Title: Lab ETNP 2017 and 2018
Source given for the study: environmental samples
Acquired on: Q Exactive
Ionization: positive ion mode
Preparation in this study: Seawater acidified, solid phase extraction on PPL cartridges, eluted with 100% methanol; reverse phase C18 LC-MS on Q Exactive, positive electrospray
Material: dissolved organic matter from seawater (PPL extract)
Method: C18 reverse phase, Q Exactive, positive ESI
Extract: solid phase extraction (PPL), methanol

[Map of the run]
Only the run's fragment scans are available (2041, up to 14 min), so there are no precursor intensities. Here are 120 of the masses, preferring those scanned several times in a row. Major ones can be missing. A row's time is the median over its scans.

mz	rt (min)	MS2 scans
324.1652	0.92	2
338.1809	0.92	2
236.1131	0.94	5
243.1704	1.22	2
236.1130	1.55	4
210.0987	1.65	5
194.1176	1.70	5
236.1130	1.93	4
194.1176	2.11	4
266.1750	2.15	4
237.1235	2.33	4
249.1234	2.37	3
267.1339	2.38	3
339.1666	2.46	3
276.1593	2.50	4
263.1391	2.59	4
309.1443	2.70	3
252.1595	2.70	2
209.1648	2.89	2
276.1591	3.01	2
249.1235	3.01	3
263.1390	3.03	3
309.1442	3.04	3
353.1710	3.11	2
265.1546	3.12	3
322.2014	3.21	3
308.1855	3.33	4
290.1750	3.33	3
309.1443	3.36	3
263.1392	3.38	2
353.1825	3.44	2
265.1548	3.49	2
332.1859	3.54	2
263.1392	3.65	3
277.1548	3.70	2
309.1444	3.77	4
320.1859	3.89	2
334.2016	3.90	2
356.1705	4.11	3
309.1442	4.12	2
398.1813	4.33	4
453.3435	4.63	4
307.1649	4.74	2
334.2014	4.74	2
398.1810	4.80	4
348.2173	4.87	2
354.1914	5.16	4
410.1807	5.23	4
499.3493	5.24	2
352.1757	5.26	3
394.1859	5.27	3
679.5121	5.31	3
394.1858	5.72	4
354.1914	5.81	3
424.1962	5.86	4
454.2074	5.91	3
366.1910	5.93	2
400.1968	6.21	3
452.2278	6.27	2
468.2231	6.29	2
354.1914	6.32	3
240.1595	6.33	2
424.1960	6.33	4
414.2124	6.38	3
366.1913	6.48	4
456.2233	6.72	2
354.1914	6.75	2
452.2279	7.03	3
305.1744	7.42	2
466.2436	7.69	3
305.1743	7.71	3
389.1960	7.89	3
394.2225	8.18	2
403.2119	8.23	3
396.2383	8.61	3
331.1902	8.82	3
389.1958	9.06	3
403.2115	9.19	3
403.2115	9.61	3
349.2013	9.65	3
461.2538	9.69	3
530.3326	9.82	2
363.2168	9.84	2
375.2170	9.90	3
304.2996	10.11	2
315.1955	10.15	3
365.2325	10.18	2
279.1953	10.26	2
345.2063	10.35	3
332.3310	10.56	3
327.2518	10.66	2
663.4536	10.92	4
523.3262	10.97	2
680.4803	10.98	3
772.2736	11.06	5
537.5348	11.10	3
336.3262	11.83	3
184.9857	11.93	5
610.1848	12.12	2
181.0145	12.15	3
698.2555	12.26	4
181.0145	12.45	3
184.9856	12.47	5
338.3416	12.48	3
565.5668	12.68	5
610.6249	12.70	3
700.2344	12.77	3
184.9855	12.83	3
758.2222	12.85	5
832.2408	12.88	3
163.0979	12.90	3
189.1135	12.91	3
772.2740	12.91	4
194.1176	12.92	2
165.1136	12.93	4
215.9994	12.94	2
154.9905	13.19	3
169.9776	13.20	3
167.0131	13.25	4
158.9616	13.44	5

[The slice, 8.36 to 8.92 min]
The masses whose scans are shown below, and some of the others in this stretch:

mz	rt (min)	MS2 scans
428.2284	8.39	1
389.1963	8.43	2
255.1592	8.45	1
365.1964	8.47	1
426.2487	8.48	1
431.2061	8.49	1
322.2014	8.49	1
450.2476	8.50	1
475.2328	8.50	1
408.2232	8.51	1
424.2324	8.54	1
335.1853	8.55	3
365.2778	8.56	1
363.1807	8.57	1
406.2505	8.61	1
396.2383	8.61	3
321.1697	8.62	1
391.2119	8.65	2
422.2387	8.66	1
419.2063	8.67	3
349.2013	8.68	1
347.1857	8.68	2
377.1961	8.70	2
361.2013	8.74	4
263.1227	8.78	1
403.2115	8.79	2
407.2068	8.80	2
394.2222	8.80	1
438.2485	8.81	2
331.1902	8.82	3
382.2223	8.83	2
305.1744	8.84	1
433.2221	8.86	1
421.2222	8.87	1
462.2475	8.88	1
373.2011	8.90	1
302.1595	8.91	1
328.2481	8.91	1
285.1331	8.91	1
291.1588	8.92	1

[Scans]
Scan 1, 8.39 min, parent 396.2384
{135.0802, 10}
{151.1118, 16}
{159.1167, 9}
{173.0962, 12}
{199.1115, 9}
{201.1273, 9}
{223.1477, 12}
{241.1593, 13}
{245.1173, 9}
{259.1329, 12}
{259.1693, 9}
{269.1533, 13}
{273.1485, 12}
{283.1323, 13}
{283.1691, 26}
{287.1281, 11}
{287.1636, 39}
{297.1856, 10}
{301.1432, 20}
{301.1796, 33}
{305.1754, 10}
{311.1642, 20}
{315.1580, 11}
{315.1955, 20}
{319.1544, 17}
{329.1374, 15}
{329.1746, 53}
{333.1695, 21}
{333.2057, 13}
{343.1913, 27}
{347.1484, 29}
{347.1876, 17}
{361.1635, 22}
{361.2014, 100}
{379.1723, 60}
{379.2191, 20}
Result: Likely formula C21H30O6 ([M+NH4]+, ion C21H34NO6+). Confidence 0.96.
Peaks:
  135.0802: C9H11O+
  151.1118: C10H15O+
  159.1167: C12H15+
  173.0962: C12H13O+
  199.1115: C14H15O+
  201.1273: C14H17O+
  259.1693: C17H23O2+
  269.1533: C18H21O2+
  283.1323: C18H19O3+
  283.1691: C19H23O2+
  287.1636: C18H23O3+
  297.1856: C20H25O2+
  301.1432: C18H21O4+
  301.1796: C19H25O3+
  305.1754: C18H25O4+ (loss of C3H9NO2)
  311.1642: C20H23O3+
  315.1580: C19H23O4+
  315.1955: C20H27O3+
  319.1544: C18H23O5+
  329.1746: C20H25O4+
  333.1695: C19H25O5+
  333.2057: C20H29O4+ (loss of CH5NO2)
  343.1913: C21H27O4+ (loss of 2 H2O + NH3)
  361.2014: C21H29O5+ (loss of H2O + NH3)

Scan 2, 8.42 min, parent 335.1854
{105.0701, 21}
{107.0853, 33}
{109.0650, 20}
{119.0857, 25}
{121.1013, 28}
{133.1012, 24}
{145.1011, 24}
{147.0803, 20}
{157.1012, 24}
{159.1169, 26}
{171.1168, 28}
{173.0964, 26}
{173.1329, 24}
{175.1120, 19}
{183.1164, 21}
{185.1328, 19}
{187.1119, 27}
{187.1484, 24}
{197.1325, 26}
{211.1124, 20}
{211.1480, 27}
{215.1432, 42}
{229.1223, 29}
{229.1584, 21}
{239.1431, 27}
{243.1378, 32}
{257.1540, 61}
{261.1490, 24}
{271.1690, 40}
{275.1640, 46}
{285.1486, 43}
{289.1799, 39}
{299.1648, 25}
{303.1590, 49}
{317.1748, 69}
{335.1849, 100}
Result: Composition C19H27O5+; not identified further. Confidence 1.00.
Peaks:
  105.0701: C8H9+
  107.0853: C8H11+
  109.0650: C7H9O+
  119.0857: C9H11+
  121.1013: C9H13+
  133.1012: C10H13+
  145.1011: C11H13+
  147.0803: C10H11O+
  157.1012: C12H13+
  159.1169: C12H15+
  171.1168: C13H15+
  173.0964: C12H13O+
  173.1329: C13H17+
  175.1120: C12H15O+
  183.1164: C14H15+
  185.1328: C14H17+
  187.1119: C13H15O+
  187.1484: C14H19+
  197.1325: C15H17+
  211.1480: C16H19+
  215.1432: C15H19O+
  229.1223: C15H17O2+
  229.1584: C16H21O+
  239.1431: C17H19O+
  243.1378: C16H19O2+ (loss of C3H8O3)
  257.1540: C17H21O2+ (loss of C2H6O3)
  261.1490: C16H21O3+ (loss of C3H6O2)
  271.1690: C18H23O2+ (loss of CH2O2 + H2O)
  275.1640: C17H23O3+ (loss of C2H4O2)
  285.1486: C18H21O3+
  289.1799: C18H25O3+ (loss of CH2O2)
  299.1648: C19H23O3+ (loss of 2 H2O)
  303.1590: C18H23O4+ (loss of CH4O)
  317.1748: C19H25O4+ (loss of H2O)
  335.1849: C19H27O5+ (precursor)

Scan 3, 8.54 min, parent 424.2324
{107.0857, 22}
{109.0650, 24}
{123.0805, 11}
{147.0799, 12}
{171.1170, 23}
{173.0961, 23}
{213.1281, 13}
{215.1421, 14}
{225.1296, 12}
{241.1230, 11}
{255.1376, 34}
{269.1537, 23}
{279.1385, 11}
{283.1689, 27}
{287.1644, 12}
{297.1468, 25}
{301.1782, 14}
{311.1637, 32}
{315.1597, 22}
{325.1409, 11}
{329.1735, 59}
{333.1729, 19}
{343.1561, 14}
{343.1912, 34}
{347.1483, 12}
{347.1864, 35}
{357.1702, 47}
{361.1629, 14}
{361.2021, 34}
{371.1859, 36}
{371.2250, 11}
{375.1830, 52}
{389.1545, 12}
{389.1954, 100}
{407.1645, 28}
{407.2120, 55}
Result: Likely formula C22H30O7 ([M+NH4]+, ion C22H34NO7+). Confidence 0.92.
Peaks:
  107.0857: C8H11+
  109.0650: C7H9O+
  123.0805: C8H11O+
  147.0799: C10H11O+
  171.1170: C13H15+
  173.0961: C12H13O+
  213.1281: C15H17O+
  215.1421: C15H19O+
  279.1385: C19H19O2+
  283.1689: C19H23O2+
  287.1644: C18H23O3+
  311.1637: C20H23O3+
  315.1597: C19H23O4+
  333.1729: C22H23NO2+•
  343.1912: C21H27O4+
  347.1483: C19H23O6+
  347.1864: C20H27O5+ (loss of C2H7NO2)
  357.1702: C21H25O5+
  361.2021: C21H29O5+ (loss of CH5NO2)
  371.1859: C22H27O5+ (loss of 2 H2O + NH3)
  389.1954: C22H29O6+ (loss of H2O + NH3)

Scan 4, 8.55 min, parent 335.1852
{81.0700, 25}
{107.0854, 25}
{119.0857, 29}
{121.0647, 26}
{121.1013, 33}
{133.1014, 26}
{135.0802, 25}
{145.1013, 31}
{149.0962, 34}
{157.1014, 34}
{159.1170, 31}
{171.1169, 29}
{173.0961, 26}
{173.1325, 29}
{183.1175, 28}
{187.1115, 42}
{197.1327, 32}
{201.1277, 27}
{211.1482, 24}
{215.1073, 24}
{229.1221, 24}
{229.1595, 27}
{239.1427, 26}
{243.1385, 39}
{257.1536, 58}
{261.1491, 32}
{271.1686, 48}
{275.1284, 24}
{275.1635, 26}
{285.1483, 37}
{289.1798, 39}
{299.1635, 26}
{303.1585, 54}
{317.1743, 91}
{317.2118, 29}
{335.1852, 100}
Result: Composition C19H27O5+; not identified further. Confidence 1.00.
Peaks:
  81.0700: C6H9+
  107.0854: C8H11+
  119.0857: C9H11+
  121.0647: C8H9O+
  121.1013: C9H13+
  133.1014: C10H13+
  135.0802: C9H11O+
  145.1013: C11H13+
  149.0962: C10H13O+
  157.1014: C12H13+
  159.1170: C12H15+
  171.1169: C13H15+
  173.0961: C12H13O+
  173.1325: C13H17+
  183.1175: C14H15+
  187.1115: C13H15O+
  197.1327: C15H17+
  201.1277: C14H17O+
  211.1482: C16H19+
  215.1073: C14H15O2+
  229.1221: C15H17O2+
  229.1595: C16H21O+
  239.1427: C17H19O+
  243.1385: C16H19O2+ (loss of C3H8O3)
  257.1536: C17H21O2+ (loss of C2H6O3)
  261.1491: C16H21O3+ (loss of C3H6O2)
  271.1686: C18H23O2+ (loss of CH2O2 + H2O)
  275.1284: C16H19O4+ (loss of C3H8O)
  275.1635: C17H23O3+ (loss of C2H4O2)
  285.1483: C18H21O3+
  289.1798: C18H25O3+ (loss of CH2O2)
  299.1635: C19H23O3+ (loss of 2 H2O)
  303.1585: C18H23O4+ (loss of CH4O)
  317.1743: C19H25O4+ (loss of H2O)
  335.1852: C19H27O5+ (precursor)

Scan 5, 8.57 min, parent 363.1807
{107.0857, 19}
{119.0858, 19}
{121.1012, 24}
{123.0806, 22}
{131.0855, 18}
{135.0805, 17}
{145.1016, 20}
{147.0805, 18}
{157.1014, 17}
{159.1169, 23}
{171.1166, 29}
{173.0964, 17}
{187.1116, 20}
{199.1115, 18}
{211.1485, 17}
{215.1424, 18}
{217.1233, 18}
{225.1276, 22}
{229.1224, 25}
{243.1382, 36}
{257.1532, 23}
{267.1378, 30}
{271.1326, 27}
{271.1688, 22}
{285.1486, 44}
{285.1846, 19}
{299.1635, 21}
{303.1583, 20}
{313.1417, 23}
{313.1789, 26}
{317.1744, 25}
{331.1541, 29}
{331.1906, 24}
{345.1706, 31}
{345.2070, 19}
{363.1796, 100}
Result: Likely formula C20H26O6 ([M+H]+, ion C20H27O6+). Confidence 0.77.
Peaks:
  107.0857: C8H11+
  119.0858: C9H11+
  121.1012: C9H13+
  123.0806: C8H11O+
  131.0855: C10H11+
  135.0805: C9H11O+
  145.1016: C11H13+
  147.0805: C10H11O+
  157.1014: C12H13+
  159.1169: C12H15+
  171.1166: C13H15+
  173.0964: C12H13O+
  187.1116: C13H15O+
  199.1115: C14H15O+
  211.1485: C16H19+
  215.1424: C15H19O+
  225.1276: C16H17O+
  229.1224: C15H17O2+
  243.1382: C16H19O2+
  257.1532: C17H21O2+
  267.1378: C18H19O2+
  271.1326: C17H19O3+ (loss of C3H8O3)
  271.1688: C18H23O2+ (loss of C2H4O4)
  285.1486: C18H21O3+ (loss of C2H6O3)
  285.1846: C19H25O2+ (loss of CH2O4)
  299.1635: C19H23O3+ (loss of CH2O2 + H2O)
  303.1583: C18H23O4+ (loss of C2H4O2)
  317.1744: C19H25O4+ (loss of CH2O2)
  331.1541: C19H23O5+ (loss of CH4O)
  345.1706: C20H25O5+ (loss of H2O)
  363.1796: C20H27O6+ (precursor)

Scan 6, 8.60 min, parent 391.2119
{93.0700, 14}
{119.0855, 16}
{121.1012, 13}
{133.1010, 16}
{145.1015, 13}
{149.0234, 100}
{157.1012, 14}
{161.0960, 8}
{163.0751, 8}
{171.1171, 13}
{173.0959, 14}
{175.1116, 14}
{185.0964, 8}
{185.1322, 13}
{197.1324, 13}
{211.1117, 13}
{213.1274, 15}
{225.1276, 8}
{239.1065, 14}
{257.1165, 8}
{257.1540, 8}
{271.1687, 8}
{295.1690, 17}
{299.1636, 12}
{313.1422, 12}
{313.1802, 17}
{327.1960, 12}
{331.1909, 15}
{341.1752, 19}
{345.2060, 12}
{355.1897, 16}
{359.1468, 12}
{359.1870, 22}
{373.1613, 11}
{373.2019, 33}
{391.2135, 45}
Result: Composition C22H31O6+; not identified further. Confidence 1.00. Likely class: Prenol lipids.
Peaks:
  93.0700: C7H9+
  119.0855: C9H11+
  121.1012: C9H13+
  133.1010: C10H13+
  145.1015: C11H13+
  149.0234: C8H5O3+
  157.1012: C12H13+
  161.0960: C11H13O+
  163.0751: C10H11O2+
  171.1171: C13H15+
  173.0959: C12H13O+
  175.1116: C12H15O+
  185.0964: C13H13O+
  185.1322: C14H17+
  197.1324: C15H17+
  211.1117: C15H15O+
  213.1274: C15H17O+
  225.1276: C16H17O+
  257.1165: C16H17O3+
  257.1540: C17H21O2+
  271.1687: C18H23O2+
  295.1690: C20H23O2+
  299.1636: C19H23O3+ (loss of C3H8O3)
  313.1802: C20H25O3+ (loss of C2H6O3)
  327.1960: C21H27O3+ (loss of CH2O2 + H2O)
  331.1909: C20H27O4+ (loss of C2H4O2)
  341.1752: C21H25O4+
  345.2060: C21H29O4+ (loss of CH2O2)
  355.1897: C22H27O4+ (loss of 2 H2O)
  373.2019: C22H29O5+ (loss of H2O)
  391.2135: C22H31O6+ (precursor)

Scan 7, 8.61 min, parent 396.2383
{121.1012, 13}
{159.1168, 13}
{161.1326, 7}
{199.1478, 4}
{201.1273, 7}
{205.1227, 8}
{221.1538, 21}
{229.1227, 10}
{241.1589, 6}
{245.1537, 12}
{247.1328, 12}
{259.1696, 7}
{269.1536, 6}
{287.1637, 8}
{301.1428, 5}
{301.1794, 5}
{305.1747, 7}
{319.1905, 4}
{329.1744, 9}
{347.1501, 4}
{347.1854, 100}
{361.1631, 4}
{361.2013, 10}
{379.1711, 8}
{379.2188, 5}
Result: Likely formula C21H30O6 ([M+NH4]+, ion C21H34NO6+). Confidence 0.99.
Peaks:
  121.1012: C9H13+
  159.1168: C12H15+
  161.1326: C12H17+
  199.1478: C15H19+
  201.1273: C14H17O+
  205.1227: C13H17O2+
  221.1538: C14H21O2+
  245.1537: C16H21O2+
  247.1328: C15H19O3+
  259.1696: C17H23O2+
  269.1536: C18H21O2+
  287.1637: C18H23O3+
  301.1428: C18H21O4+
  301.1794: C19H25O3+
  305.1747: C18H25O4+ (loss of C3H9NO2)
  319.1905: C19H27O4+ (loss of C2H7NO2)
  329.1744: C20H25O4+
  347.1854: C20H27O5+
  361.2013: C21H29O5+ (loss of H2O + NH3)

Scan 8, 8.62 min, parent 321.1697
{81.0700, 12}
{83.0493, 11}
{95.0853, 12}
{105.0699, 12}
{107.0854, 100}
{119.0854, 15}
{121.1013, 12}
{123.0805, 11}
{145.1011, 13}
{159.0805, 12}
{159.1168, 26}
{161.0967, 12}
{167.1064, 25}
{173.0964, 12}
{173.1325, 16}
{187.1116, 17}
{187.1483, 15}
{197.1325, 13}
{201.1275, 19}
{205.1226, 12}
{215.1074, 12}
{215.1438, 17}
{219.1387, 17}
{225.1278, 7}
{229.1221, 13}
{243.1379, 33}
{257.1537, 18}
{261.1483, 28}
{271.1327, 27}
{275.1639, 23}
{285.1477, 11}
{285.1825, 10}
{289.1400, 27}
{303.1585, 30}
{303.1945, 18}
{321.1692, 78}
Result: Likely formula C18H24O5 ([M+H]+, ion C18H25O5+). Confidence 0.84.
Peaks:
  81.0700: C6H9+
  83.0493: C5H7O+
  95.0853: C7H11+
  105.0699: C8H9+
  107.0854: C8H11+
  119.0854: C9H11+
  121.1013: C9H13+
  123.0805: C8H11O+
  145.1011: C11H13+
  159.0805: C11H11O+
  159.1168: C12H15+
  161.0967: C11H13O+
  167.1064: C10H15O2+
  173.0964: C12H13O+
  173.1325: C13H17+
  187.1116: C13H15O+
  187.1483: C14H19+
  197.1325: C15H17+
  201.1275: C14H17O+
  205.1226: C13H17O2+
  215.1074: C14H15O2+
  215.1438: C15H19O+
  219.1387: C14H19O2+
  225.1278: C16H17O+
  229.1221: C15H17O2+ (loss of C3H8O3)
  243.1379: C16H19O2+ (loss of C2H6O3)
  257.1537: C17H21O2+ (loss of CH2O2 + H2O)
  261.1483: C16H21O3+ (loss of C2H4O2)
  271.1327: C17H19O3+
  275.1639: C17H23O3+ (loss of CH2O2)
  285.1477: C18H21O3+ (loss of 2 H2O)
  303.1585: C18H23O4+ (loss of H2O)
  321.1692: C18H25O5+ (precursor)

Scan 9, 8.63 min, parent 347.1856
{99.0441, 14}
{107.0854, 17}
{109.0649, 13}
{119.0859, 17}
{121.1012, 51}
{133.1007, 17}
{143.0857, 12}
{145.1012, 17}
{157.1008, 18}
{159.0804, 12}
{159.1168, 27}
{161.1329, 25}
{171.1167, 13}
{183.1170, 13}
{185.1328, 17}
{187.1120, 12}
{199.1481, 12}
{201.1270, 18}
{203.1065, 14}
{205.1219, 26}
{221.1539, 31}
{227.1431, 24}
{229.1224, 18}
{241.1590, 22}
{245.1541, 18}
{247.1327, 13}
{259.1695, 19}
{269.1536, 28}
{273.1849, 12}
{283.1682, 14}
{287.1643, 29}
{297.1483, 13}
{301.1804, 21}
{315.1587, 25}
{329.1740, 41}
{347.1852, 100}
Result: Composition C20H27O5+; not identified further. Confidence 1.00.
Peaks:
  99.0441: C5H7O2+
  107.0854: C8H11+
  109.0649: C7H9O+
  119.0859: C9H11+
  121.1012: C9H13+
  133.1007: C10H13+
  143.0857: C11H11+
  145.1012: C11H13+
  157.1008: C12H13+
  159.0804: C11H11O+
  159.1168: C12H15+
  161.1329: C12H17+
  171.1167: C13H15+
  183.1170: C14H15+
  185.1328: C14H17+
  187.1120: C13H15O+
  199.1481: C15H19+
  201.1270: C14H17O+
  203.1065: C13H15O2+
  205.1219: C13H17O2+
  221.1539: C14H21O2+
  227.1431: C16H19O+
  229.1224: C15H17O2+
  241.1590: C17H21O+
  245.1541: C16H21O2+
  247.1327: C15H19O3+
  259.1695: C17H23O2+ (loss of C3H4O3)
  269.1536: C18H21O2+ (loss of C2H6O3)
  273.1849: C18H25O2+ (loss of C2H2O3)
  287.1643: C18H23O3+ (loss of C2H4O2)
  297.1483: C19H21O3+
  301.1804: C19H25O3+ (loss of CH2O2)
  315.1587: C19H23O4+ (loss of CH4O)
  329.1740: C20H25O4+ (loss of H2O)
  347.1852: C20H27O5+ (precursor)

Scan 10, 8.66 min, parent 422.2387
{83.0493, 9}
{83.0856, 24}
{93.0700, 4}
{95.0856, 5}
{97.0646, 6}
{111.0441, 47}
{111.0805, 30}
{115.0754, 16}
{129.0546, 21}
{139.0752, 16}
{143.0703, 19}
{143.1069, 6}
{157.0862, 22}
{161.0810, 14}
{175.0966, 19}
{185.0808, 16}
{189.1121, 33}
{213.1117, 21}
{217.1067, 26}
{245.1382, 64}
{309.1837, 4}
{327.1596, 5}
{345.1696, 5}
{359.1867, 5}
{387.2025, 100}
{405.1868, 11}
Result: Likely formula C19H32O9 ([M+NH4]+, ion C19H36NO9+). Confidence 0.99.
Peaks:
  83.0493: C5H7O+
  83.0856: C6H11+
  93.0700: C7H9+
  95.0856: C7H11+
  97.0646: C6H9O+
  111.0441: C6H7O2+
  111.0805: C7H11O+
  115.0754: C6H11O2+
  129.0546: C6H9O3+
  139.0752: C8H11O2+
  143.0703: C7H11O3+
  143.1069: C8H15O2+
  157.0862: C8H13O3+
  161.0810: C7H13O4+
  175.0966: C8H15O4+
  185.0808: C9H13O4+
  189.1121: C9H17O4+
  213.1117: C11H17O4+
  217.1067: C10H17O5+
  245.1382: C12H21O5+
  387.2025: C19H31O8+ (loss of H2O + NH3)

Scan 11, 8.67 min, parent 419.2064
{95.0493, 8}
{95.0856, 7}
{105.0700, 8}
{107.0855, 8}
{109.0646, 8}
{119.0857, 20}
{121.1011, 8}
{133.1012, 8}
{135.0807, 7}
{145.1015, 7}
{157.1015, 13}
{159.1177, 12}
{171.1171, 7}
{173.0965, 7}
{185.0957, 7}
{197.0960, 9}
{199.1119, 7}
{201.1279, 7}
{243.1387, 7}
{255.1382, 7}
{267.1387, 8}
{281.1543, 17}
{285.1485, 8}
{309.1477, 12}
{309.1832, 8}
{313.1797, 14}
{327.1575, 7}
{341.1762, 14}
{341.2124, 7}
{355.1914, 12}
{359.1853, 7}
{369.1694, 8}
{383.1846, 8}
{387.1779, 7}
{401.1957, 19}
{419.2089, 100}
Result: Composition C23H31O7+; not identified further. Confidence 1.00.
Peaks:
  95.0493: C6H7O+
  95.0856: C7H11+
  105.0700: C8H9+
  107.0855: C8H11+
  109.0646: C7H9O+
  119.0857: C9H11+
  121.1011: C9H13+
  133.1012: C10H13+
  135.0807: C9H11O+
  145.1015: C11H13+
  157.1015: C12H13+
  159.1177: C12H15+
  171.1171: C13H15+
  173.0965: C12H13O+
  185.0957: C13H13O+
  197.0960: C14H13O+
  199.1119: C14H15O+
  201.1279: C14H17O+
  243.1387: C16H19O2+
  255.1382: C17H19O2+
  267.1387: C18H19O2+
  281.1543: C19H21O2+
  285.1485: C18H21O3+
  309.1477: C20H21O3+
  313.1797: C20H25O3+
  355.1914: C22H27O4+ (loss of CH2O2 + H2O)
  359.1853: C21H27O5+ (loss of C2H4O2)
  369.1694: C22H25O5+
  383.1846: C23H27O5+ (loss of 2 H2O)
  401.1957: C23H29O6+ (loss of H2O)
  419.2089: C23H31O7+ (precursor)

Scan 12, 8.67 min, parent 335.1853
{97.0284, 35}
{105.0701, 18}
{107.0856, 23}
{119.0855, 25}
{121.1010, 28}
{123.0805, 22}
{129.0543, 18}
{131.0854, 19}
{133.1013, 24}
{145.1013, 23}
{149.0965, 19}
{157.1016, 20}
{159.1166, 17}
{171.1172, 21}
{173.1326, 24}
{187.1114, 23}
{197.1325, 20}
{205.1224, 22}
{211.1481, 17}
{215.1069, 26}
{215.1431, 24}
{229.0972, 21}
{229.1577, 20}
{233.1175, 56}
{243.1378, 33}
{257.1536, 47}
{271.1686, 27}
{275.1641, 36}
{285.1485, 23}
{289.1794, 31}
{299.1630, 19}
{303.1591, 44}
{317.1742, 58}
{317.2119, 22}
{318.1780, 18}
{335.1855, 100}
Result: Composition C19H27O5+; not identified further. Confidence 1.00.
Peaks:
  97.0284: C5H5O2+
  105.0701: C8H9+
  107.0856: C8H11+
  119.0855: C9H11+
  121.1010: C9H13+
  123.0805: C8H11O+
  129.0543: C6H9O3+
  131.0854: C10H11+
  133.1013: C10H13+
  145.1013: C11H13+
  149.0965: C10H13O+
  157.1016: C12H13+
  159.1166: C12H15+
  171.1172: C13H15+
  173.1326: C13H17+
  187.1114: C13H15O+
  197.1325: C15H17+
  205.1224: C13H17O2+
  211.1481: C16H19+
  215.1069: C14H15O2+
  215.1431: C15H19O+
  233.1175: C14H17O3+
  243.1378: C16H19O2+ (loss of C3H8O3)
  257.1536: C17H21O2+ (loss of C2H6O3)
  271.1686: C18H23O2+ (loss of CH2O2 + H2O)
  275.1641: C17H23O3+ (loss of C2H4O2)
  285.1485: C18H21O3+
  289.1794: C18H25O3+ (loss of CH2O2)
  303.1591: C18H23O4+ (loss of CH4O)
  317.1742: C19H25O4+ (loss of H2O)
  335.1855: C19H27O5+ (precursor)

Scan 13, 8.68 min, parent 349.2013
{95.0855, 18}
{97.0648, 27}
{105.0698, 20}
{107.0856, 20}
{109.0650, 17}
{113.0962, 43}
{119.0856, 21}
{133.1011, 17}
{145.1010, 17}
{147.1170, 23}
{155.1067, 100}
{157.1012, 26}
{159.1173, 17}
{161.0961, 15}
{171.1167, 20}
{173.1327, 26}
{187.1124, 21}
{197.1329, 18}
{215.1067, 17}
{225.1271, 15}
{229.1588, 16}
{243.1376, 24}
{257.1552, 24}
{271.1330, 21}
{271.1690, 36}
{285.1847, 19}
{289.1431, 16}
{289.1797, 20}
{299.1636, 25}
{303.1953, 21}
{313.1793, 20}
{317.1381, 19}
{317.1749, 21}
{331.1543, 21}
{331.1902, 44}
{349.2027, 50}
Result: Composition C20H29O5+; not identified further. Confidence 1.00.
Peaks:
  95.0855: C7H11+
  97.0648: C6H9O+
  105.0698: C8H9+
  107.0856: C8H11+
  109.0650: C7H9O+
  113.0962: C7H13O+
  119.0856: C9H11+
  133.1011: C10H13+
  145.1010: C11H13+
  147.1170: C11H15+
  155.1067: C9H15O2+
  157.1012: C12H13+
  159.1173: C12H15+
  161.0961: C11H13O+
  171.1167: C13H15+
  173.1327: C13H17+
  187.1124: C13H15O+
  197.1329: C15H17+
  215.1067: C14H15O2+
  229.1588: C16H21O+
  243.1376: C16H19O2+
  271.1330: C17H19O3+
  271.1690: C18H23O2+ (loss of C2H6O3)
  285.1847: C19H25O2+ (loss of CH2O2 + H2O)
  289.1431: C17H21O4+ (loss of C3H8O)
  289.1797: C18H25O3+ (loss of C2H4O2)
  299.1636: C19H23O3+
  303.1953: C19H27O3+ (loss of CH2O2)
  313.1793: C20H25O3+ (loss of 2 H2O)
  317.1749: C19H25O4+ (loss of CH4O)
  331.1902: C20H27O4+ (loss of H2O)
  349.2027: C20H29O5+ (precursor)

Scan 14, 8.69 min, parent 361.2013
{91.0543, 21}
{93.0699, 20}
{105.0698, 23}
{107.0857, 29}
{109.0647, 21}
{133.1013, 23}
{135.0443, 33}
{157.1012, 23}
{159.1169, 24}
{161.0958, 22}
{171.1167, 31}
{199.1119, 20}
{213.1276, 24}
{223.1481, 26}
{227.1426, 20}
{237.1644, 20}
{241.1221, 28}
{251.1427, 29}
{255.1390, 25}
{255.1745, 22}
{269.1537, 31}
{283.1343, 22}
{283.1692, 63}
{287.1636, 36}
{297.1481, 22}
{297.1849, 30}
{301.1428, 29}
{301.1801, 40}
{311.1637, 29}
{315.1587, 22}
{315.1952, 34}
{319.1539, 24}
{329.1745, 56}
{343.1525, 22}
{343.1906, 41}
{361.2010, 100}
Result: Composition C21H29O5+; not identified further. Confidence 1.00.
Peaks:
  91.0543: C7H7+
  93.0699: C7H9+
  105.0698: C8H9+
  107.0857: C8H11+
  109.0647: C7H9O+
  133.1013: C10H13+
  135.0443: C8H7O2+
  157.1012: C12H13+
  159.1169: C12H15+
  161.0958: C11H13O+
  171.1167: C13H15+
  199.1119: C14H15O+
  213.1276: C15H17O+
  223.1481: C17H19+
  227.1426: C16H19O+
  237.1644: C18H21+
  241.1221: C16H17O2+
  251.1427: C18H19O+
  255.1745: C18H23O+
  269.1537: C18H21O2+ (loss of C3H8O3)
  283.1692: C19H23O2+ (loss of C2H6O3)
  287.1636: C18H23O3+ (loss of C3H6O2)
  297.1481: C19H21O3+
  297.1849: C20H25O2+ (loss of CH2O2 + H2O)
  301.1428: C18H21O4+ (loss of C3H8O)
  301.1801: C19H25O3+ (loss of C2H4O2)
  311.1637: C20H23O3+
  315.1587: C19H23O4+ (loss of C2H6O)
  315.1952: C20H27O3+ (loss of CH2O2)
  319.1539: C18H23O5+ (loss of C3H6)
  329.1745: C20H25O4+ (loss of CH4O)
  343.1906: C21H27O4+ (loss of H2O)
  361.2010: C21H29O5+ (precursor)

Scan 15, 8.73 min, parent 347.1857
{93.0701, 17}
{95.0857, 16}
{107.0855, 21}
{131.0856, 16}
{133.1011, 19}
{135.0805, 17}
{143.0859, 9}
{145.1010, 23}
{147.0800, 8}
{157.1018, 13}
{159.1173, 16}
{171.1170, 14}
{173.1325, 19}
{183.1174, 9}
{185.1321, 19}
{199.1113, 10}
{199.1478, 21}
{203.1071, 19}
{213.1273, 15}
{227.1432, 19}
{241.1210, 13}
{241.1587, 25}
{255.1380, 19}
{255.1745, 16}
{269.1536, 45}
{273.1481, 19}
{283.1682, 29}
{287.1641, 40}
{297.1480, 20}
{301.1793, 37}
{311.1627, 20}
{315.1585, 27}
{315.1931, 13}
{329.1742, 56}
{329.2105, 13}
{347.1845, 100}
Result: Composition C20H27O5+; not identified further. Confidence 1.00.
Peaks:
  93.0701: C7H9+
  95.0857: C7H11+
  107.0855: C8H11+
  131.0856: C10H11+
  133.1011: C10H13+
  135.0805: C9H11O+
  143.0859: C11H11+
  145.1010: C11H13+
  147.0800: C10H11O+
  157.1018: C12H13+
  159.1173: C12H15+
  171.1170: C13H15+
  173.1325: C13H17+
  183.1174: C14H15+
  185.1321: C14H17+
  199.1113: C14H15O+
  199.1478: C15H19+
  203.1071: C13H15O2+
  213.1273: C15H17O+
  227.1432: C16H19O+
  241.1587: C17H21O+
  255.1380: C17H19O2+ (loss of C3H8O3)
  255.1745: C18H23O+ (loss of C2H4O4)
  269.1536: C18H21O2+ (loss of C2H6O3)
  273.1481: C17H21O3+ (loss of C3H6O2)
  283.1682: C19H23O2+ (loss of CH2O2 + H2O)
  287.1641: C18H23O3+ (loss of C2H4O2)
  297.1480: C19H21O3+
  301.1793: C19H25O3+ (loss of CH2O2)
  315.1585: C19H23O4+ (loss of CH4O)
  329.1742: C20H25O4+ (loss of H2O)
  347.1845: C20H27O5+ (precursor)

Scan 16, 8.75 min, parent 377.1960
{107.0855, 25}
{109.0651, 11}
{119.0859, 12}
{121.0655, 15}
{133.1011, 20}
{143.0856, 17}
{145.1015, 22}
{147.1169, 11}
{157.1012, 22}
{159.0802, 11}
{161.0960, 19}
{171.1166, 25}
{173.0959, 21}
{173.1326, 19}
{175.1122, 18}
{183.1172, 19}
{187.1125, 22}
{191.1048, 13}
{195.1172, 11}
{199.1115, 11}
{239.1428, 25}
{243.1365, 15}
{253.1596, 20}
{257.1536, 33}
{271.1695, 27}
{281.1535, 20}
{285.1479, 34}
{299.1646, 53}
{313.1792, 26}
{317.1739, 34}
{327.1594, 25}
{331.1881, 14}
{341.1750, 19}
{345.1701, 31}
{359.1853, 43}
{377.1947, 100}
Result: Composition C21H29O6+; not identified further. Confidence 1.00. Likely class: Prenol lipids.
Peaks:
  107.0855: C8H11+
  109.0651: C7H9O+
  119.0859: C9H11+
  121.0655: C8H9O+
  133.1011: C10H13+
  143.0856: C11H11+
  145.1015: C11H13+
  147.1169: C11H15+
  157.1012: C12H13+
  159.0802: C11H11O+
  161.0960: C11H13O+
  171.1166: C13H15+
  173.0959: C12H13O+
  173.1326: C13H17+
  175.1122: C12H15O+
  183.1172: C14H15+
  187.1125: C13H15O+
  195.1172: C15H15+
  199.1115: C14H15O+
  239.1428: C17H19O+
  253.1596: C18H21O+
  257.1536: C17H21O2+
  271.1695: C18H23O2+
  281.1535: C19H21O2+
  285.1479: C18H21O3+ (loss of C3H8O3)
  299.1646: C19H23O3+ (loss of C2H6O3)
  313.1792: C20H25O3+ (loss of CH2O2 + H2O)
  317.1739: C19H25O4+ (loss of C2H4O2)
  327.1594: C20H23O4+
  341.1750: C21H25O4+ (loss of 2 H2O)
  345.1701: C20H25O5+ (loss of CH4O)
  359.1853: C21H27O5+ (loss of H2O)
  377.1947: C21H29O6+ (precursor)

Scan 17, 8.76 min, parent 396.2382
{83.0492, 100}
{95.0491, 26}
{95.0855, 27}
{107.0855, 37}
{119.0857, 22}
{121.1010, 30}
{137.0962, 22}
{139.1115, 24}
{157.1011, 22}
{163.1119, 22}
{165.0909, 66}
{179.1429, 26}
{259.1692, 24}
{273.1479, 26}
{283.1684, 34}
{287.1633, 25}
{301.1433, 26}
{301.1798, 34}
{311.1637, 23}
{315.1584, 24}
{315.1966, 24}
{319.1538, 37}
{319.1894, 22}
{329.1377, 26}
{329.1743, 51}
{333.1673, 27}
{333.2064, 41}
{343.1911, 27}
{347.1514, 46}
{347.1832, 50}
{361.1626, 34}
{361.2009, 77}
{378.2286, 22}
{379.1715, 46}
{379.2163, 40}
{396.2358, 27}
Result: Composition C21H34NO6+; not identified further. Confidence 1.00.
Peaks:
  83.0492: C5H7O+
  95.0491: C6H7O+
  95.0855: C7H11+
  107.0855: C8H11+
  119.0857: C9H11+
  121.1010: C9H13+
  137.0962: C9H13O+
  139.1115: C9H15O+
  157.1011: C12H13+
  163.1119: C11H15O+
  165.0909: C10H13O2+
  179.1429: C12H19O+
  259.1692: C17H23O2+
  283.1684: C19H23O2+
  287.1633: C18H23O3+
  301.1433: C18H21O4+
  301.1798: C19H25O3+
  311.1637: C20H23O3+
  315.1584: C19H23O4+
  319.1538: C18H23O5+
  319.1894: C19H27O4+ (loss of C2H7NO2)
  329.1743: C20H25O4+
  333.2064: C20H29O4+ (loss of CH5NO2)
  343.1911: C21H27O4+ (loss of 2 H2O + NH3)
  361.2009: C21H29O5+ (loss of H2O + NH3)
  378.2286: C21H32NO5+ (loss of H2O)
  396.2358: C21H34NO6+ (precursor)

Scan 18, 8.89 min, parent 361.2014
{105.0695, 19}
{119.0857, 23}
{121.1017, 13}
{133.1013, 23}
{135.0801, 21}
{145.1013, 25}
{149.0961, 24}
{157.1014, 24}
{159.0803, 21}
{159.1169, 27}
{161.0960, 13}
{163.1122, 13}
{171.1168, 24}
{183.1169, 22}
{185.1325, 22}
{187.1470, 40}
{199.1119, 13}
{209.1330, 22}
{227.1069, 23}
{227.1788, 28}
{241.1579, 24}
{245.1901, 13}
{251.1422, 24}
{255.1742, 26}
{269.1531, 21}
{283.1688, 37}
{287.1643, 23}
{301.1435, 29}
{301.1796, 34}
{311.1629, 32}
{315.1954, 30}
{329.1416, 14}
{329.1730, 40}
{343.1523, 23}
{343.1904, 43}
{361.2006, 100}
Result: Composition C21H29O5+; not identified further. Confidence 1.00.
Peaks:
  105.0695: C8H9+
  119.0857: C9H11+
  121.1017: C9H13+
  133.1013: C10H13+
  135.0801: C9H11O+
  145.1013: C11H13+
  149.0961: C10H13O+
  157.1014: C12H13+
  159.0803: C11H11O+
  159.1169: C12H15+
  161.0960: C11H13O+
  163.1122: C11H15O+
  171.1168: C13H15+
  183.1169: C14H15+
  185.1325: C14H17+
  199.1119: C14H15O+
  209.1330: C16H17+
  227.1069: C15H15O2+
  227.1788: C17H23+
  241.1579: C17H21O+
  245.1901: C17H25O+
  251.1422: C18H19O+
  255.1742: C18H23O+
  269.1531: C18H21O2+ (loss of C3H8O3)
  283.1688: C19H23O2+ (loss of C2H6O3)
  287.1643: C18H23O3+ (loss of C3H6O2)
  301.1435: C18H21O4+ (loss of C3H8O)
  301.1796: C19H25O3+ (loss of C2H4O2)
  315.1954: C20H27O3+ (loss of CH2O2)
  343.1904: C21H27O4+ (loss of H2O)
  361.2006: C21H29O5+ (precursor)

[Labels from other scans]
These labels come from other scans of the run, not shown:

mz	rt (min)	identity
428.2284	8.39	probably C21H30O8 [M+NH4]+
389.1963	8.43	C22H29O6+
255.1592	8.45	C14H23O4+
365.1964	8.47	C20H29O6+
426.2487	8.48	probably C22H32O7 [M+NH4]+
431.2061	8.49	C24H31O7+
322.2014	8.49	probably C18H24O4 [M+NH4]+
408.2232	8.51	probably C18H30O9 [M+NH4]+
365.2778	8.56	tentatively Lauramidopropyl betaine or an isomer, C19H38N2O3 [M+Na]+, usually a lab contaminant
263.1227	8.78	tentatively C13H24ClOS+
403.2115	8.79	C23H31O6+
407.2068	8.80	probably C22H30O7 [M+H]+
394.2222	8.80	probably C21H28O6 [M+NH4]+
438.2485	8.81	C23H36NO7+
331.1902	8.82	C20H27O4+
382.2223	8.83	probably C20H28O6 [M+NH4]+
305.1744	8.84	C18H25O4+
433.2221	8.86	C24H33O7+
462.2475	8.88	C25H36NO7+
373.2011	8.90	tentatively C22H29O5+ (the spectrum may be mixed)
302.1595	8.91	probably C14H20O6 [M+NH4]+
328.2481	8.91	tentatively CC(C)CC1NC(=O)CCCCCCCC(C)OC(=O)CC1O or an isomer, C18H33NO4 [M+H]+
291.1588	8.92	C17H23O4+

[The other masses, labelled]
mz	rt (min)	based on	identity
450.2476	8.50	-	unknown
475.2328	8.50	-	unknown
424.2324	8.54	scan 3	probably C22H30O7 [M+NH4]+
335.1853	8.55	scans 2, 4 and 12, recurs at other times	C19H27O5+ (perhaps background, or a peak's tail)
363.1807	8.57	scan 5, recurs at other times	probably C20H26O6 [M+H]+ (perhaps background, or a peak's tail)
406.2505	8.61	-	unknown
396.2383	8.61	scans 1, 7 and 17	probably C21H30O6 [M+NH4]+
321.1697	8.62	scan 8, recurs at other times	probably C18H24O5 [M+H]+ (perhaps background, or a peak's tail)
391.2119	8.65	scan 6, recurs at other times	C22H31O6+ (perhaps background, or a peak's tail)
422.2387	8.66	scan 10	probably C19H32O9 [M+NH4]+
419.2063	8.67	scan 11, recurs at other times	C23H31O7+ (perhaps background, or a peak's tail)
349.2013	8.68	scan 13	C20H29O5+
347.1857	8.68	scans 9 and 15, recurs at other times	C20H27O5+ (perhaps background, or a peak's tail)
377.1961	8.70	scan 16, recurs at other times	C21H29O6+ (perhaps background, or a peak's tail)
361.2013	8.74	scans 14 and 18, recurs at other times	C21H29O5+ (perhaps background, or a peak's tail)
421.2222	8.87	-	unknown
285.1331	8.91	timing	probably [M+H]+ of the molecule that gives 302.1595 (C14H20O6)

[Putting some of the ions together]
- At 8.91 min, 2 masses probably come from one molecule, C14H20O6: 302.1595 [M+NH4]+ and 285.1331 [M+H]+.